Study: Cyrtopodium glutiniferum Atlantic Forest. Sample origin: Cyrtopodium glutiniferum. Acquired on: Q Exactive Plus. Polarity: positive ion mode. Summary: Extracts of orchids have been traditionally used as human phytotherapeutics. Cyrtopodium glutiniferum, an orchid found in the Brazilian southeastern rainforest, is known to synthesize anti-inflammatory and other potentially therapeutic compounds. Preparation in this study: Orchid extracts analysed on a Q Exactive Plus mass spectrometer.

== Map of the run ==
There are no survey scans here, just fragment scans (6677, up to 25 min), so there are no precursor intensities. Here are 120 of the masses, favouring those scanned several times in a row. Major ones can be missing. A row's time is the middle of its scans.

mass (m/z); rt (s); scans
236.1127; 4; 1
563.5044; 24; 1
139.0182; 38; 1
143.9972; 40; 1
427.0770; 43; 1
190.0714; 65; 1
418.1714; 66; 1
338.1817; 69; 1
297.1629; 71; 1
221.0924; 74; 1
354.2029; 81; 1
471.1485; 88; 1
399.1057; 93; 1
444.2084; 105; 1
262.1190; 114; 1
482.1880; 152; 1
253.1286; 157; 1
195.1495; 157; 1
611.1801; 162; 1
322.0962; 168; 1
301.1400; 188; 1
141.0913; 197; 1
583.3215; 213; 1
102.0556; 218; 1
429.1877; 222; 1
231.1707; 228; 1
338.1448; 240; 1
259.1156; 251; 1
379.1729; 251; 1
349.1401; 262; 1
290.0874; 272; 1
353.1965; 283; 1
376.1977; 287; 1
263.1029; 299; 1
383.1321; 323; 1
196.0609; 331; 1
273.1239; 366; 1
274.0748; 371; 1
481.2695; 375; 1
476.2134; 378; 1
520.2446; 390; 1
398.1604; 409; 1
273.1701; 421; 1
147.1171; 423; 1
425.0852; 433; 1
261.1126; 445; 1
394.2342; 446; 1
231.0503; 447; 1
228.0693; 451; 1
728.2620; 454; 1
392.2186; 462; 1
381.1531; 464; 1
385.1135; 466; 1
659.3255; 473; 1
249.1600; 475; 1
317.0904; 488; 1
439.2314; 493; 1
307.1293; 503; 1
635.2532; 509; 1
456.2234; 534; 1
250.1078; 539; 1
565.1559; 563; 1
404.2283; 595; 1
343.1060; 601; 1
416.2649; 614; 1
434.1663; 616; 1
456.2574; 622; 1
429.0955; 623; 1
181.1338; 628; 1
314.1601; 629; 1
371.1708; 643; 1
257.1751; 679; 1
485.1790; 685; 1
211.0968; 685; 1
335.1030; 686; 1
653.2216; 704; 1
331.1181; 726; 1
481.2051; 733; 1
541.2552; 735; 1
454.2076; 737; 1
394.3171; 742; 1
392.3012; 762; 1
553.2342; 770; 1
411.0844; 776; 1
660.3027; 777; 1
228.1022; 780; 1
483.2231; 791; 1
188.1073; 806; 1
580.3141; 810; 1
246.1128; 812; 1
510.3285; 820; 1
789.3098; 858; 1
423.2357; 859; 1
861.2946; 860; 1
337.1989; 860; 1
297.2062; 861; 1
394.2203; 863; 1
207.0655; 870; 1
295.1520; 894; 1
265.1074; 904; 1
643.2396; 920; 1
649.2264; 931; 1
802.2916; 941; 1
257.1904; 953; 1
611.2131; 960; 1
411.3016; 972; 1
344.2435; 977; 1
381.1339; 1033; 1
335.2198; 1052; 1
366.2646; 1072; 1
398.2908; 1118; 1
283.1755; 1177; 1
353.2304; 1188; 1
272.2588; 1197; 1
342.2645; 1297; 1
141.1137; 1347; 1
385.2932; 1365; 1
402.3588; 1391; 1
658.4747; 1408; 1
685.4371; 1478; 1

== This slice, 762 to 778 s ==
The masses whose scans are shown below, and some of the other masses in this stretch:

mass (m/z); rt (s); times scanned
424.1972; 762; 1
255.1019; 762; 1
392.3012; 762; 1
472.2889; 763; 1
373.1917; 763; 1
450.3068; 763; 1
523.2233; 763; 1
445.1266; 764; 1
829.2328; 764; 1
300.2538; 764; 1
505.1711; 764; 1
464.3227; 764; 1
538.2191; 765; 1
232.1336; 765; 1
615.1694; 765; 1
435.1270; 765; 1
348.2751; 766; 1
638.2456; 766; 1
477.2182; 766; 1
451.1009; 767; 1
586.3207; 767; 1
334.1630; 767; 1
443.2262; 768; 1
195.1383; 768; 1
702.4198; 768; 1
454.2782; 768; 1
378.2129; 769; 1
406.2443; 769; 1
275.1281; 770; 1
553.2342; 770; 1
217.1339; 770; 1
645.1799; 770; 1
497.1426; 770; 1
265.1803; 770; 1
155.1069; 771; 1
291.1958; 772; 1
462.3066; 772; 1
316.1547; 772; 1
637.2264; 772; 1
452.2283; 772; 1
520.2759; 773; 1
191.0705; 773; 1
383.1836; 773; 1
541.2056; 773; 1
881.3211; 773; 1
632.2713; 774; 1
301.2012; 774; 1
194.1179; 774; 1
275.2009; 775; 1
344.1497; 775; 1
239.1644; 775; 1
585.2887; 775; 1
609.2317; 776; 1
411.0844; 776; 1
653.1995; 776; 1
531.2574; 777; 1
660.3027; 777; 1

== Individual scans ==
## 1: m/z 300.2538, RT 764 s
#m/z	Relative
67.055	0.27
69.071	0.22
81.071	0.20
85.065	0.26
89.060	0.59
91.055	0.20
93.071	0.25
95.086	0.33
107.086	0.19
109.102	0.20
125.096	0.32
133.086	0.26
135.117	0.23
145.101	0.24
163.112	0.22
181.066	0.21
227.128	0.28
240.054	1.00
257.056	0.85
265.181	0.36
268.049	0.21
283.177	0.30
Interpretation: Ion C17H34NO3+, likely [M+NH4]+ of C17H30O3; structure open.
Fragment ions:
  67.055: C5H7+
  69.071: C5H9+
  81.071: C6H9+
  85.065: C5H9O+
  91.055: C7H7+
  93.071: C7H9+
  95.086: C7H11+
  107.086: C8H11+
  109.102: C8H13+ (C9H21NO3 lost)
  125.096: C8H13O+ (C9H21NO2 lost)
  135.117: C10H15+
  145.101: C11H13+
  163.112: C11H15O+

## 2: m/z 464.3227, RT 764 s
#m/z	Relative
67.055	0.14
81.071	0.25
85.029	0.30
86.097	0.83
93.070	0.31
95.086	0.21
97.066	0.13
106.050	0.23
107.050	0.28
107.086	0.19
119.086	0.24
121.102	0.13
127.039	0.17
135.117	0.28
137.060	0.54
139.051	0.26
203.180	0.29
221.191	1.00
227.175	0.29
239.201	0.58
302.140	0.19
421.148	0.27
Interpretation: Best ion formula, uncertain: C23H46NO8+.
Fragment ions:
  67.055: C5H7+
  81.071: C6H9+
  85.029: C4H5O2+
  93.070: C7H9+
  95.086: C7H11+
  97.066: C6H9O+
  107.050: C7H7O+
  107.086: C8H11+
  119.086: C9H11+
  121.102: C9H13+
  127.039: C6H7O3+
  135.117: C10H15+
  137.060: C8H9O2+
  203.180: C15H23+
  221.191: C15H25O+

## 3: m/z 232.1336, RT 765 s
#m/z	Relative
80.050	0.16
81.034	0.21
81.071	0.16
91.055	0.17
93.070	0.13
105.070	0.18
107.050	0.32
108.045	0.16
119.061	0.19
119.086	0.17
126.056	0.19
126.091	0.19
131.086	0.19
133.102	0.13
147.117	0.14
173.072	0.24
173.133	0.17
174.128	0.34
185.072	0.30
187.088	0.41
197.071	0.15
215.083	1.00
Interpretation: Ion C14H18NO2+, likely [M+H]+ of C14H17NO2; structure open.
Fragment ions:
  80.050: C5H6N+ (C9H12O2 lost)
  81.034: C5H5O+ (C9H13NO lost)
  81.071: C6H9+ (C8H9NO2 lost)
  91.055: C7H7+ (C7H11NO2 lost)
  93.070: C7H9+ (C7H9NO2 lost)
  105.070: C8H9+ (C6H9NO2 lost)
  107.050: C7H7O+ (C7H11NO lost)
  108.045: C6H6NO+ (C8H12O lost)
  119.086: C9H11+ (C5H7NO2 lost)
  126.056: C6H8NO2+ (C8H10 lost)
  126.091: C7H12NO+ (C7H6O lost)
  131.086: C10H11+ (C4H7NO2 lost)
  133.102: C10H13+ (C4H5NO2 lost)
  147.117: C11H15+ (C3H3NO2 lost)
  173.133: C13H17+ (CHNO2 lost)
  174.128: C12H16N+ (C2H2O2 lost)

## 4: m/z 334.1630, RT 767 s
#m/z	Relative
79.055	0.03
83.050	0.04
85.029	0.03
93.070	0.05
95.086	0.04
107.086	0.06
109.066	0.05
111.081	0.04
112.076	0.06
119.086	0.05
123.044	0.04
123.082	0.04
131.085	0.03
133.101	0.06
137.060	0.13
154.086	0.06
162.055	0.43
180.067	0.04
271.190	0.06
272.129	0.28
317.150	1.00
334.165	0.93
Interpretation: By mass alone: 119.086 C9H11+, 112.076 C6H10NO+, 107.086 C8H11+, 93.070 C7H9+. No confident formula. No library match.

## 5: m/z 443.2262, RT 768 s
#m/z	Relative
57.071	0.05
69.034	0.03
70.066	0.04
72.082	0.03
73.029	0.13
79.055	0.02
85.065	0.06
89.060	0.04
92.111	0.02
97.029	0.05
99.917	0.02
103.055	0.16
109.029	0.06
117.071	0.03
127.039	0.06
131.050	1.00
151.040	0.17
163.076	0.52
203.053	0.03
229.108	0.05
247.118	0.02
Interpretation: By mass alone: 127.039 C6H7O3+, 109.029 C6H5O2+, 103.055 C8H7+, 85.065 C5H9O+, 73.029 C3H5O2+. Formula candidates: C20H36NaO9+ 0.27. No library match.

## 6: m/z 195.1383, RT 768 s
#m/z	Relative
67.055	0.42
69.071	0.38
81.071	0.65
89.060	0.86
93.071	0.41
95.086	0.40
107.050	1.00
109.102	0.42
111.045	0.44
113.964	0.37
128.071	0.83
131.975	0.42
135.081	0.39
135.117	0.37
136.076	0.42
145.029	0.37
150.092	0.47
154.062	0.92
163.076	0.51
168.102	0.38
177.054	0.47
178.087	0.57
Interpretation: The ion is C12H19O2+.

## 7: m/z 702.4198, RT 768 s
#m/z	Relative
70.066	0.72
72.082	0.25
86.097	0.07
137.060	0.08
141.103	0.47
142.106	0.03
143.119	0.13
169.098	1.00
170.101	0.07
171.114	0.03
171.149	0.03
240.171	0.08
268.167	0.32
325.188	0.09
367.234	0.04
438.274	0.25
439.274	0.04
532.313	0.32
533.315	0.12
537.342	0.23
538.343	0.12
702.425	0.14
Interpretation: By mass alone: 169.098 C8H13N2O2+, 143.119 C7H15N2O+, 141.103 C7H13N2O+, 86.097 C5H12N+, 72.082 C4H10N+, 70.066 C4H8N+. No confident formula. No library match.

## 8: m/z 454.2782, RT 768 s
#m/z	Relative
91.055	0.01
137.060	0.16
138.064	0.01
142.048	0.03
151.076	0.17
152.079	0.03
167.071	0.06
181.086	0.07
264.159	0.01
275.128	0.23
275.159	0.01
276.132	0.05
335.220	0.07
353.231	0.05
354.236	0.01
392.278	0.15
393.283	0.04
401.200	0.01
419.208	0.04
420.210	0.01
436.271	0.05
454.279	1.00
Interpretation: Ion C22H41NNaO7+, likely [M+Na]+ of C22H41NO7; structure open.
Fragment ions:
  91.055: C7H7+
  137.060: C8H9O2+
  142.048: C4H9NNaO3+
  151.076: C9H11O2+
  167.071: C9H11O3+
  181.086: C10H13O3+
  353.231: C18H34NaO5+ (C4H7NO2 lost)
  392.278: C21H39NNaO4+ (CH2O3 lost)
  436.271: C22H39NNaO6+ (H2O lost)
  454.279: precursor

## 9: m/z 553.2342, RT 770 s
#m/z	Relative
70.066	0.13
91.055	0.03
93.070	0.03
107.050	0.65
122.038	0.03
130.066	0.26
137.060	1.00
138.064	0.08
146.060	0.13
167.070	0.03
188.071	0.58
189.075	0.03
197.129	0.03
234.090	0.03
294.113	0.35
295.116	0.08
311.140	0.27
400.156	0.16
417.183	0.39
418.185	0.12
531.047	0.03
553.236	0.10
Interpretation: Ion C33H33N2O6+, likely [M+H]+ of C33H32N2O6; structure open.
Fragment ions:
  70.066: C4H8N+
  107.050: C7H7O+
  130.066: C9H8N+
  137.060: C8H9O2+
  146.060: C9H8NO+
  188.071: C11H10NO2+
  294.113: C18H16NO3+
  400.156: C25H22NO4+ (C8H11NO2 lost)
  417.183: C25H25N2O4+ (C8H8O2 lost)
  553.236: precursor

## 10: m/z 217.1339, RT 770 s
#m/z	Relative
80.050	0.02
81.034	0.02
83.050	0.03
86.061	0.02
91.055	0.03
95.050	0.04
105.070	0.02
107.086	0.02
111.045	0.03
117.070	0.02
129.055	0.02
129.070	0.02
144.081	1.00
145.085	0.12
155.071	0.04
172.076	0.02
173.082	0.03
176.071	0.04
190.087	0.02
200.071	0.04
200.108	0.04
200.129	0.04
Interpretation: Likely C3:0 Tryptamine, CCC(=O)NCCc1c[nH]c2ccccc12 or a close isomer (C13H16N2O, [M+H]+).
Structure candidates for C13H16N2O [M+H]+, most likely first:
  0.27 C3:0 Tryptamine, CCC(=O)NCCc1c[nH]c2ccccc12
  0.73 something else
Fragment ions:
  144.081: C10H10N+ (C3H7NO lost)

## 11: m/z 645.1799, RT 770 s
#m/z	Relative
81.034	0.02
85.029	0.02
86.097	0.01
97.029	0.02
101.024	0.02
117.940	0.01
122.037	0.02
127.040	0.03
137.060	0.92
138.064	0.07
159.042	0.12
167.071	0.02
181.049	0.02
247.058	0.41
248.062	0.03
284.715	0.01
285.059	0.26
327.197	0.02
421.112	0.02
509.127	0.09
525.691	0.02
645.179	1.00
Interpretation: Ion C29H34NaO15+, likely [M+Na]+ of C29H34O15; structure open.
Fragment ions:
  137.060: C8H9O2+
  159.042: C8H8NaO2+
  247.058: C11H12NaO5+
  645.179: precursor

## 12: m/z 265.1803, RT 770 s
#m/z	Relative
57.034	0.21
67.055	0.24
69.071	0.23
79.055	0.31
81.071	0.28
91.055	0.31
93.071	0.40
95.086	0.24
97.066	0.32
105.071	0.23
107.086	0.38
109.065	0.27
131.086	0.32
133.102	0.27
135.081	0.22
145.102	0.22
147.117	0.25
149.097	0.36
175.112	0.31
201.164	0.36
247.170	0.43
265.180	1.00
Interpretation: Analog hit: FA 18:4;O | [M+H]+ | delta -28.0313 | -C2H4. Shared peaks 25, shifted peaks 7. That gives C16H24O3 ([M+H]+). The link is tentative.
Fragment ions:
  67.055: C5H7+ (C11H18O3 lost)
  69.071: C5H9+ (C11H16O3 lost)
  79.055: C6H7+ (C10H18O3 lost)
  81.071: C6H9+ (C10H16O3 lost)
  91.055: C7H7+ (C9H18O3 lost)
  93.071: C7H9+ (C9H16O3 lost)
  95.086: C7H11+ (C9H14O3 lost)
  97.066: C6H9O+ (C10H16O2 lost)
  105.071: C8H9+ (C8H16O3 lost)
  107.086: C8H11+ (C8H14O3 lost)
  109.065: C7H9O+ (C9H16O2 lost)
  131.086: C10H11+ (C6H14O3 lost)
  133.102: C10H13+ (C6H12O3 lost)
  135.081: C9H11O+ (C7H14O2 lost)
  145.102: C11H13+ (C5H12O3 lost)
  147.117: C11H15+ (C5H10O3 lost)
  149.097: C10H13O+ (C6H12O2 lost)
  201.164: C15H21+ (CH2O2 + H2O lost)
  247.170: C16H23O2+ (H2O lost)
  265.180: precursor

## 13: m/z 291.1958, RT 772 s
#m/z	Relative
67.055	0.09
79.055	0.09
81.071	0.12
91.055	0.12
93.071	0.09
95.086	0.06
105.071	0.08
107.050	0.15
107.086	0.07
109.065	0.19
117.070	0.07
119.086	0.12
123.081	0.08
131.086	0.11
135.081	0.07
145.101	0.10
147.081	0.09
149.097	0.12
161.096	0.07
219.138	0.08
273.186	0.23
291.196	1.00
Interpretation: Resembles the [M+H]+ spectrum of FA 18:4;O (m/z 293.2111); the precursor differs by -H2. 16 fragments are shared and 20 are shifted. Ion C18H27O3+, neutral C18H26O3. Likely change: two fewer hydrogens (one more ring or double bond). The link is tentative.
Fragment ions:
  67.055: C5H7+
  79.055: C6H7+
  81.071: C6H9+
  91.055: C7H7+
  93.071: C7H9+ (C11H18O3 lost)
  95.086: C7H11+ (C11H16O3 lost)
  105.071: C8H9+ (C10H18O3 lost)
  107.050: C7H7O+ (C11H20O2 lost)
  107.086: C8H11+ (C10H16O3 lost)
  109.065: C7H9O+ (C11H18O2 lost)
  117.070: C9H9+ (C9H18O3 lost)
  119.086: C9H11+ (C9H16O3 lost)
  123.081: C8H11O+ (C10H16O2 lost)
  131.086: C10H11+ (C8H16O3 lost)
  135.081: C9H11O+ (C9H16O2 lost)
  145.101: C11H13+ (C7H14O3 lost)
  147.081: C10H11O+ (C8H16O2 lost)
  149.097: C10H13O+ (C8H14O2 lost)
  161.096: C11H13O+ (C7H14O2 lost)
  273.186: C18H25O2+ (H2O lost)
  291.196: precursor

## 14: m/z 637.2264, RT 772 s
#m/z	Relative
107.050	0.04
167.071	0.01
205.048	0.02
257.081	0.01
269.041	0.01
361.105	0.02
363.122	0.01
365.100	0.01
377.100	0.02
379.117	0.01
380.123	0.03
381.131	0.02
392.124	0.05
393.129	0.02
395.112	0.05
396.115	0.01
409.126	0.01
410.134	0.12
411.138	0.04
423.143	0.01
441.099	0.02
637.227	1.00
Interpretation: Ion C32H38NaO12+, likely [M+Na]+ of C32H38O12; structure open.

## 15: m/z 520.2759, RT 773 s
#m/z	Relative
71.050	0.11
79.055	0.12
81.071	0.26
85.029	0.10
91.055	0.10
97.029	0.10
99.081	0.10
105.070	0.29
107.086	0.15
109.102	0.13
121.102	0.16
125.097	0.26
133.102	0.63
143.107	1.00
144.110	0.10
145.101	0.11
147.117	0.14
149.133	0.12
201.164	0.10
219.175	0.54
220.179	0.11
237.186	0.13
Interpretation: Ion C24H42NO11+, likely [M+NH4]+ of C24H38O11; structure open.
Fragment ions:
  71.050: C4H7O+
  79.055: C6H7+
  81.071: C6H9+
  85.029: C4H5O2+
  91.055: C7H7+
  97.029: C5H5O2+
  99.081: C6H11O+
  105.070: C8H9+
  107.086: C8H11+
  109.102: C8H13+
  121.102: C9H13+
  125.097: C8H13O+
  133.102: C10H13+
  143.107: C8H15O2+
  145.101: C11H13+
  147.117: C11H15+
  149.133: C11H17+
  201.164: C15H21+
  219.175: C15H23O+
  237.186: C15H25O2+

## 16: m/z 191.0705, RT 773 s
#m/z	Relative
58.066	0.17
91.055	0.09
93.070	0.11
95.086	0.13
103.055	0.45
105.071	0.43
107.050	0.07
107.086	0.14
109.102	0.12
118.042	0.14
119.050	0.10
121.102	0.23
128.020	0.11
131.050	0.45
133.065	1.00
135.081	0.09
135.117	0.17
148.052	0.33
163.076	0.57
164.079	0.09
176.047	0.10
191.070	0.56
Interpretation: The ion is C11H11O3+.
Fragment ions:
  91.055: C7H7+ (C4H4O3 lost)
  93.070: C7H9+ (C4H2O3 lost)
  103.055: C8H7+ (C3H4O3 lost)
  105.071: C8H9+ (C3H2O3 lost)
  107.050: C7H7O+ (C4H4O2 lost)
  107.086: C8H11+ (C3O3 lost)
  118.042: C8H6O+•
  119.050: C8H7O+ (C3H4O2 lost)
  131.050: C9H7O+ (C2H4O2 lost)
  133.065: C9H9O+ (C2H2O2 lost)
  135.081: C9H11O+ (C2O2 lost)
  148.052: C9H8O2+•
  163.076: C10H11O2+ (CO lost)
  191.070: precursor

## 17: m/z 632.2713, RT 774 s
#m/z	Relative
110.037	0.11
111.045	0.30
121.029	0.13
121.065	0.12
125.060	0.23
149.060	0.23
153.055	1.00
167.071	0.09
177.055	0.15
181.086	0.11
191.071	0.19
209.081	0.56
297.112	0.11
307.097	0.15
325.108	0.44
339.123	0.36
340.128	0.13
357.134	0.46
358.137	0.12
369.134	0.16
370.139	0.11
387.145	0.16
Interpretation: Comes out with scan 14, and the two masses fit one molecule, C32H38O12, as [M+Na]+ there and [M+NH4]+ here. The ion is then C32H42NO12+.
Structure candidates for C32H38O12 [M+NH4]+, most likely first:
  0.10 buddlenol C, COc1cc(C(O)C(CO)Oc2c(OC)cc(C3OCC4C(c5cc(OC)c(O)c(OC)c5)OCC34)cc2OC)ccc1O
  0.90 something else
Fragment ions:
  110.037: C6H6O2+•
  111.045: C6H7O2+
  121.029: C7H5O2+
  121.065: C8H9O+
  125.060: C7H9O2+
  149.060: C9H9O2+
  153.055: C8H9O3+
  167.071: C9H11O3+
  177.055: C10H9O3+
  181.086: C10H13O3+
  191.071: C11H11O3+
  209.081: C11H13O4+
  325.108: C19H17O5+
  357.134: C20H21O6+
  369.134: C21H21O6+
  387.145: C21H23O7+

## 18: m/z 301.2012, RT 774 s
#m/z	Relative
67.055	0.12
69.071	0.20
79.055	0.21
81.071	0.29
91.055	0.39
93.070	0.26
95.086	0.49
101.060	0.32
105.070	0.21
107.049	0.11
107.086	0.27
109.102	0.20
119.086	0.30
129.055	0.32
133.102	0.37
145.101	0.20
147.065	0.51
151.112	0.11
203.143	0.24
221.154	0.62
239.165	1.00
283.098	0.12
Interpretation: Best ion formula, uncertain: C16H29O5+.
Fragment ions:
  67.055: C5H7+
  69.071: C5H9+
  79.055: C6H7+
  81.071: C6H9+
  91.055: C7H7+
  93.070: C7H9+
  95.086: C7H11+
  101.060: C5H9O2+
  105.070: C8H9+
  107.049: C7H7O+
  107.086: C8H11+ (C8H18O5 lost)
  109.102: C8H13+ (C8H16O5 lost)
  119.086: C9H11+
  129.055: C6H9O3+ (C10H20O2 lost)
  133.102: C10H13+
  145.101: C11H13+
  147.065: C6H11O4+ (C10H18O lost)
  221.154: C14H21O2+
  239.165: C14H23O3+ (C2H6O2 lost)

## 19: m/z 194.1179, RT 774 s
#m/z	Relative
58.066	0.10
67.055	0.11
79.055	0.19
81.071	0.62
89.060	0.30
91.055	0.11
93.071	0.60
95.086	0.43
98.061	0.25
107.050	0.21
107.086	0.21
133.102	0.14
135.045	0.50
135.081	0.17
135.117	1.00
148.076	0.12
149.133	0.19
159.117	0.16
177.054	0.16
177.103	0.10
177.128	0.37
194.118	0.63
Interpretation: Best ion formula, uncertain: C11H16NO2+. This ion alone may not settle the call.
Fragment ions:
  58.066: C3H8N+ (C8H8O2 lost)
  67.055: C5H7+ (C6H9NO2 lost)
  79.055: C6H7+ (C5H9NO2 lost)
  81.071: C6H9+ (C5H7NO2 lost)
  91.055: C7H7+ (C4H9NO2 lost)
  93.071: C7H9+ (C4H7NO2 lost)
  95.086: C7H11+ (C4H5NO2 lost)
  98.061: C5H8NO+ (C6H8O lost)
  107.050: C7H7O+ (C4H9NO lost)
  107.086: C8H11+ (C3H5NO2 lost)
  133.102: C10H13+ (CH3NO2 lost)
  135.045: C8H7O2+ (C3H9N lost)
  135.081: C9H11O+ (C2H5NO lost)
  135.117: C10H15+ (CHNO2 lost)
  148.076: C9H10NO+ (C2H6O lost)
  194.118: precursor

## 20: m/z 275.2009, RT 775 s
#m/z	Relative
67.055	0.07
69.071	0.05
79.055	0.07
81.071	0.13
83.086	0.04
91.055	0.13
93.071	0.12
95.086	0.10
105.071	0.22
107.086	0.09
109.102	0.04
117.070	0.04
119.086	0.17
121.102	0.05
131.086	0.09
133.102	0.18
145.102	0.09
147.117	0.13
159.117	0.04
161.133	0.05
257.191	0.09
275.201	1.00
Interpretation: The ion is C18H27O2+. Likely class: Fatty Acyls.
Fragment ions:
  67.055: C5H7+
  69.071: C5H9+
  79.055: C6H7+ (C12H20O2 lost)
  81.071: C6H9+ (C12H18O2 lost)
  83.086: C6H11+ (C12H16O2 lost)
  91.055: C7H7+ (C11H20O2 lost)
  93.071: C7H9+ (C11H18O2 lost)
  95.086: C7H11+ (C11H16O2 lost)
  105.071: C8H9+ (C10H18O2 lost)
  107.086: C8H11+ (C10H16O2 lost)
  109.102: C8H13+ (C10H14O2 lost)
  117.070: C9H9+ (C9H18O2 lost)
  119.086: C9H11+ (C9H16O2 lost)
  121.102: C9H13+ (C9H14O2 lost)
  131.086: C10H11+ (C8H16O2 lost)
  133.102: C10H13+ (C8H14O2 lost)
  145.102: C11H13+ (C7H14O2 lost)
  147.117: C11H15+ (C7H12O2 lost)
  159.117: C12H15+ (C6H12O2 lost)
  161.133: C12H17+ (C6H10O2 lost)
  257.191: C18H25O+ (H2O lost)
  275.201: precursor

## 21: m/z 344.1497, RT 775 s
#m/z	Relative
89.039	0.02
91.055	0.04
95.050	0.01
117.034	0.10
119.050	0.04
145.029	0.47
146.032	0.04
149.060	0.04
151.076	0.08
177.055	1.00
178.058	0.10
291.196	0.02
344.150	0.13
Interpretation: Neutral formula C19H21NO5 ([M+H]+); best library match n-feruloyl-3-methoxytyramine, SMILES COc1cc(C=CC(O)=NCCc2ccc(O)c(OC)c2)ccc1O.
Fragment ions:
  95.050: C6H7O+
  117.034: C8H5O+
  119.050: C8H7O+
  145.029: C9H5O2+ (C10H17NO3 lost)
  149.060: C9H9O2+ (C10H13NO3 lost)
  151.076: C9H11O2+ (C10H11NO3 lost)
  177.055: C10H9O3+ (C9H13NO2 lost)
  344.150: precursor

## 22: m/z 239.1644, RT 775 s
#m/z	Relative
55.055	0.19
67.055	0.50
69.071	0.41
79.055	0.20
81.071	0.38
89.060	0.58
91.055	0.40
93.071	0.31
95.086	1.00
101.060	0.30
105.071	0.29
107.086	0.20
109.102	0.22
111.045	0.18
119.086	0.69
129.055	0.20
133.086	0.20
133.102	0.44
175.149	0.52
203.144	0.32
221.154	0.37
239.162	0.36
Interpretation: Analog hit: FA 18:2;O3 | [M+H-2H2O]+ | delta -54.0470 | -C4H6. 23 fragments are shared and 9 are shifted. Ion formula C14H23O3+. Treat the relationship as a lead only.
Fragment ions:
  55.055: C4H7+ (C10H16O3 lost)
  67.055: C5H7+ (C9H16O3 lost)
  69.071: C5H9+ (C9H14O3 lost)
  79.055: C6H7+ (C8H16O3 lost)
  81.071: C6H9+ (C8H14O3 lost)
  91.055: C7H7+ (C7H16O3 lost)
  93.071: C7H9+ (C7H14O3 lost)
  95.086: C7H11+ (C7H12O3 lost)
  105.071: C8H9+ (C6H14O3 lost)
  107.086: C8H11+ (C6H12O3 lost)
  109.102: C8H13+ (C6H10O3 lost)
  119.086: C9H11+ (C5H12O3 lost)
  133.102: C10H13+ (C4H10O3 lost)
  175.149: C13H19+ (CH2O2 + H2O lost)
  203.144: C14H19O+ (2 H2O lost)
  221.154: C14H21O2+ (H2O lost)

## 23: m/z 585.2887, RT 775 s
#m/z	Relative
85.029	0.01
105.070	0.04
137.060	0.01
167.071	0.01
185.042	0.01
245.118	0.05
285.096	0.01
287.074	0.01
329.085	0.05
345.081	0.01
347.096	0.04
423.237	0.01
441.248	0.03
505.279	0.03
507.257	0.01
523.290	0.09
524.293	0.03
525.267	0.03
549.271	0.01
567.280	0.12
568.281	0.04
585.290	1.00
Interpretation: Ion C27H46NaO12+, likely [M+Na]+ of C27H46O12; structure open.
Fragment ions:
  85.029: C4H5O2+
  105.070: C8H9+
  137.060: C8H9O2+
  167.071: C9H11O3+
  185.042: C6H10NaO5+
  245.118: C15H17O3+
  285.096: C11H18NaO7+
  287.074: C10H16NaO8+
  345.081: C12H18NaO10+
  347.096: C12H20NaO10+
  423.237: C21H36NaO7+ (C6H10O5 lost)
  441.248: C21H38NaO8+ (C6H8O4 lost)
  505.279: C26H42NaO8+ (CH4O4 lost)
  523.290: C26H44NaO9+ (CH2O3 lost)
  567.280: C27H44NaO11+ (H2O lost)
  585.290: precursor

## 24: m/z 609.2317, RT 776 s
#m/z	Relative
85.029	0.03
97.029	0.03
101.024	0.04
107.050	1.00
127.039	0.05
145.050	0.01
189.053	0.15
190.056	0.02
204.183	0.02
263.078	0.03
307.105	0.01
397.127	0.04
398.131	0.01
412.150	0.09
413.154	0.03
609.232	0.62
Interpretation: Ion C31H38NaO11+, likely [M+Na]+ of C31H38O11; structure open.
Fragment ions:
  107.050: C7H7O+
  127.039: C6H7O3+
  189.053: C9H10NaO3+
  397.127: C20H22NaO7+
  609.232: precursor

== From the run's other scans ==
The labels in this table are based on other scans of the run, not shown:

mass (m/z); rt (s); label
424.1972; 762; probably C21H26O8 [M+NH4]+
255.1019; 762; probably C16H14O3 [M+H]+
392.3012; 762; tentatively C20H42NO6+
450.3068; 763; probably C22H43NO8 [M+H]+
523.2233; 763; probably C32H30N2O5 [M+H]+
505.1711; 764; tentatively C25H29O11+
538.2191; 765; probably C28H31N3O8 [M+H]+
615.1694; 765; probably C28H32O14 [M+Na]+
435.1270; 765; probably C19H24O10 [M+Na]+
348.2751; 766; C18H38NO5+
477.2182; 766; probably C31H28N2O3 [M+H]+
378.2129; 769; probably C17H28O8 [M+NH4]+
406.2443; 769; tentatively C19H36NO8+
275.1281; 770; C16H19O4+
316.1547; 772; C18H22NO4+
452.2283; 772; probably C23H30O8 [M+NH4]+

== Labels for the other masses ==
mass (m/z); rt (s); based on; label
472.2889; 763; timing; probably [M+Na]+ of the molecule that gives 450.3068 (C22H43NO8)
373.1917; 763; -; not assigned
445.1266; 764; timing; probably [M+K]+ of the molecule that gives 424.1972 (C21H26O8)
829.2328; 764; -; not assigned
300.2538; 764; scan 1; probably C17H30O3 [M+NH4]+
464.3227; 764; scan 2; tentatively C23H46NO8+
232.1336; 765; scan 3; probably C14H17NO2 [M+H]+
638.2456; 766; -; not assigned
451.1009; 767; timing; probably [M+K]+ of the molecule that gives 435.1270 (C19H24O10)
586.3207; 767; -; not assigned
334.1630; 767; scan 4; not assigned
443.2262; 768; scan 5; not assigned
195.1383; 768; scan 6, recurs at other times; probably C12H19O2+ (perhaps background, or a peak's tail)
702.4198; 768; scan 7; not assigned
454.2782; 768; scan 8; probably C22H41NO7 [M+Na]+
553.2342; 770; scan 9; probably C33H32N2O6 [M+H]+
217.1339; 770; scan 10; likely C3:0 Tryptamine or an isomer, C13H16N2O [M+H]+
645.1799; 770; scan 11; probably C29H34O15 [M+Na]+
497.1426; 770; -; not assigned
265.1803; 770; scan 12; probably C16H24O3 [M+H]+
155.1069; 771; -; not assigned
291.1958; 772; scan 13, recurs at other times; probably C18H26O3 [M+H]+ (perhaps background, or a peak's tail)
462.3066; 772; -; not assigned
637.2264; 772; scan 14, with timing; probably [M+Na]+ of the molecule that gives 632.2713 (C32H38O12)
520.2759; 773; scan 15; probably C24H38O11 [M+NH4]+
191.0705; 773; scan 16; C11H11O3+
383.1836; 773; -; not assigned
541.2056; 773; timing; probably [M+K]+ of the molecule that gives 520.2759 (C24H38O11)
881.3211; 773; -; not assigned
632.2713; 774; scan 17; probably C32H38O12 [M+NH4]+
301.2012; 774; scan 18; tentatively C16H29O5+
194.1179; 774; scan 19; tentatively C11H16NO2+
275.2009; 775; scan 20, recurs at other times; C18H27O2+ (perhaps background, or a peak's tail)
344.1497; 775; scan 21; putatively n-feruloyl-3-methoxytyramine, C19H21NO5 [M+H]+
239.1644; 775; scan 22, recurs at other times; C14H23O3+ (perhaps background, or a peak's tail)
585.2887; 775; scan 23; probably C27H46O12 [M+Na]+
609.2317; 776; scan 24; probably C31H38O11 [M+Na]+
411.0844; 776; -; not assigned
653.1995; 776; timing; probably [M+K]+ of the molecule that gives 632.2713 (C32H38O12)
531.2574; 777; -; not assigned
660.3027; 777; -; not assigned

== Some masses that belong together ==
- At 762 s, 2 masses probably come from one molecule, C21H26O8: 424.1972 [M+NH4]+ and 445.1266 [M+K]+.
- At 763 s, 2 masses probably come from one molecule, C22H43NO8: 450.3068 [M+H]+ and 472.2889 [M+Na]+.
- At 765 s, 2 masses probably come from one molecule, C19H24O10: 435.1270 [M+Na]+ and 451.1009 [M+K]+.
- At 773 s, 2 masses probably come from one molecule, C24H38O11: 520.2759 [M+NH4]+ and 541.2056 [M+K]+.
- At 774 s, 3 masses probably come from one molecule, C32H38O12: 632.2713 [M+NH4]+, 637.2264 [M+Na]+ and 653.1995 [M+K]+.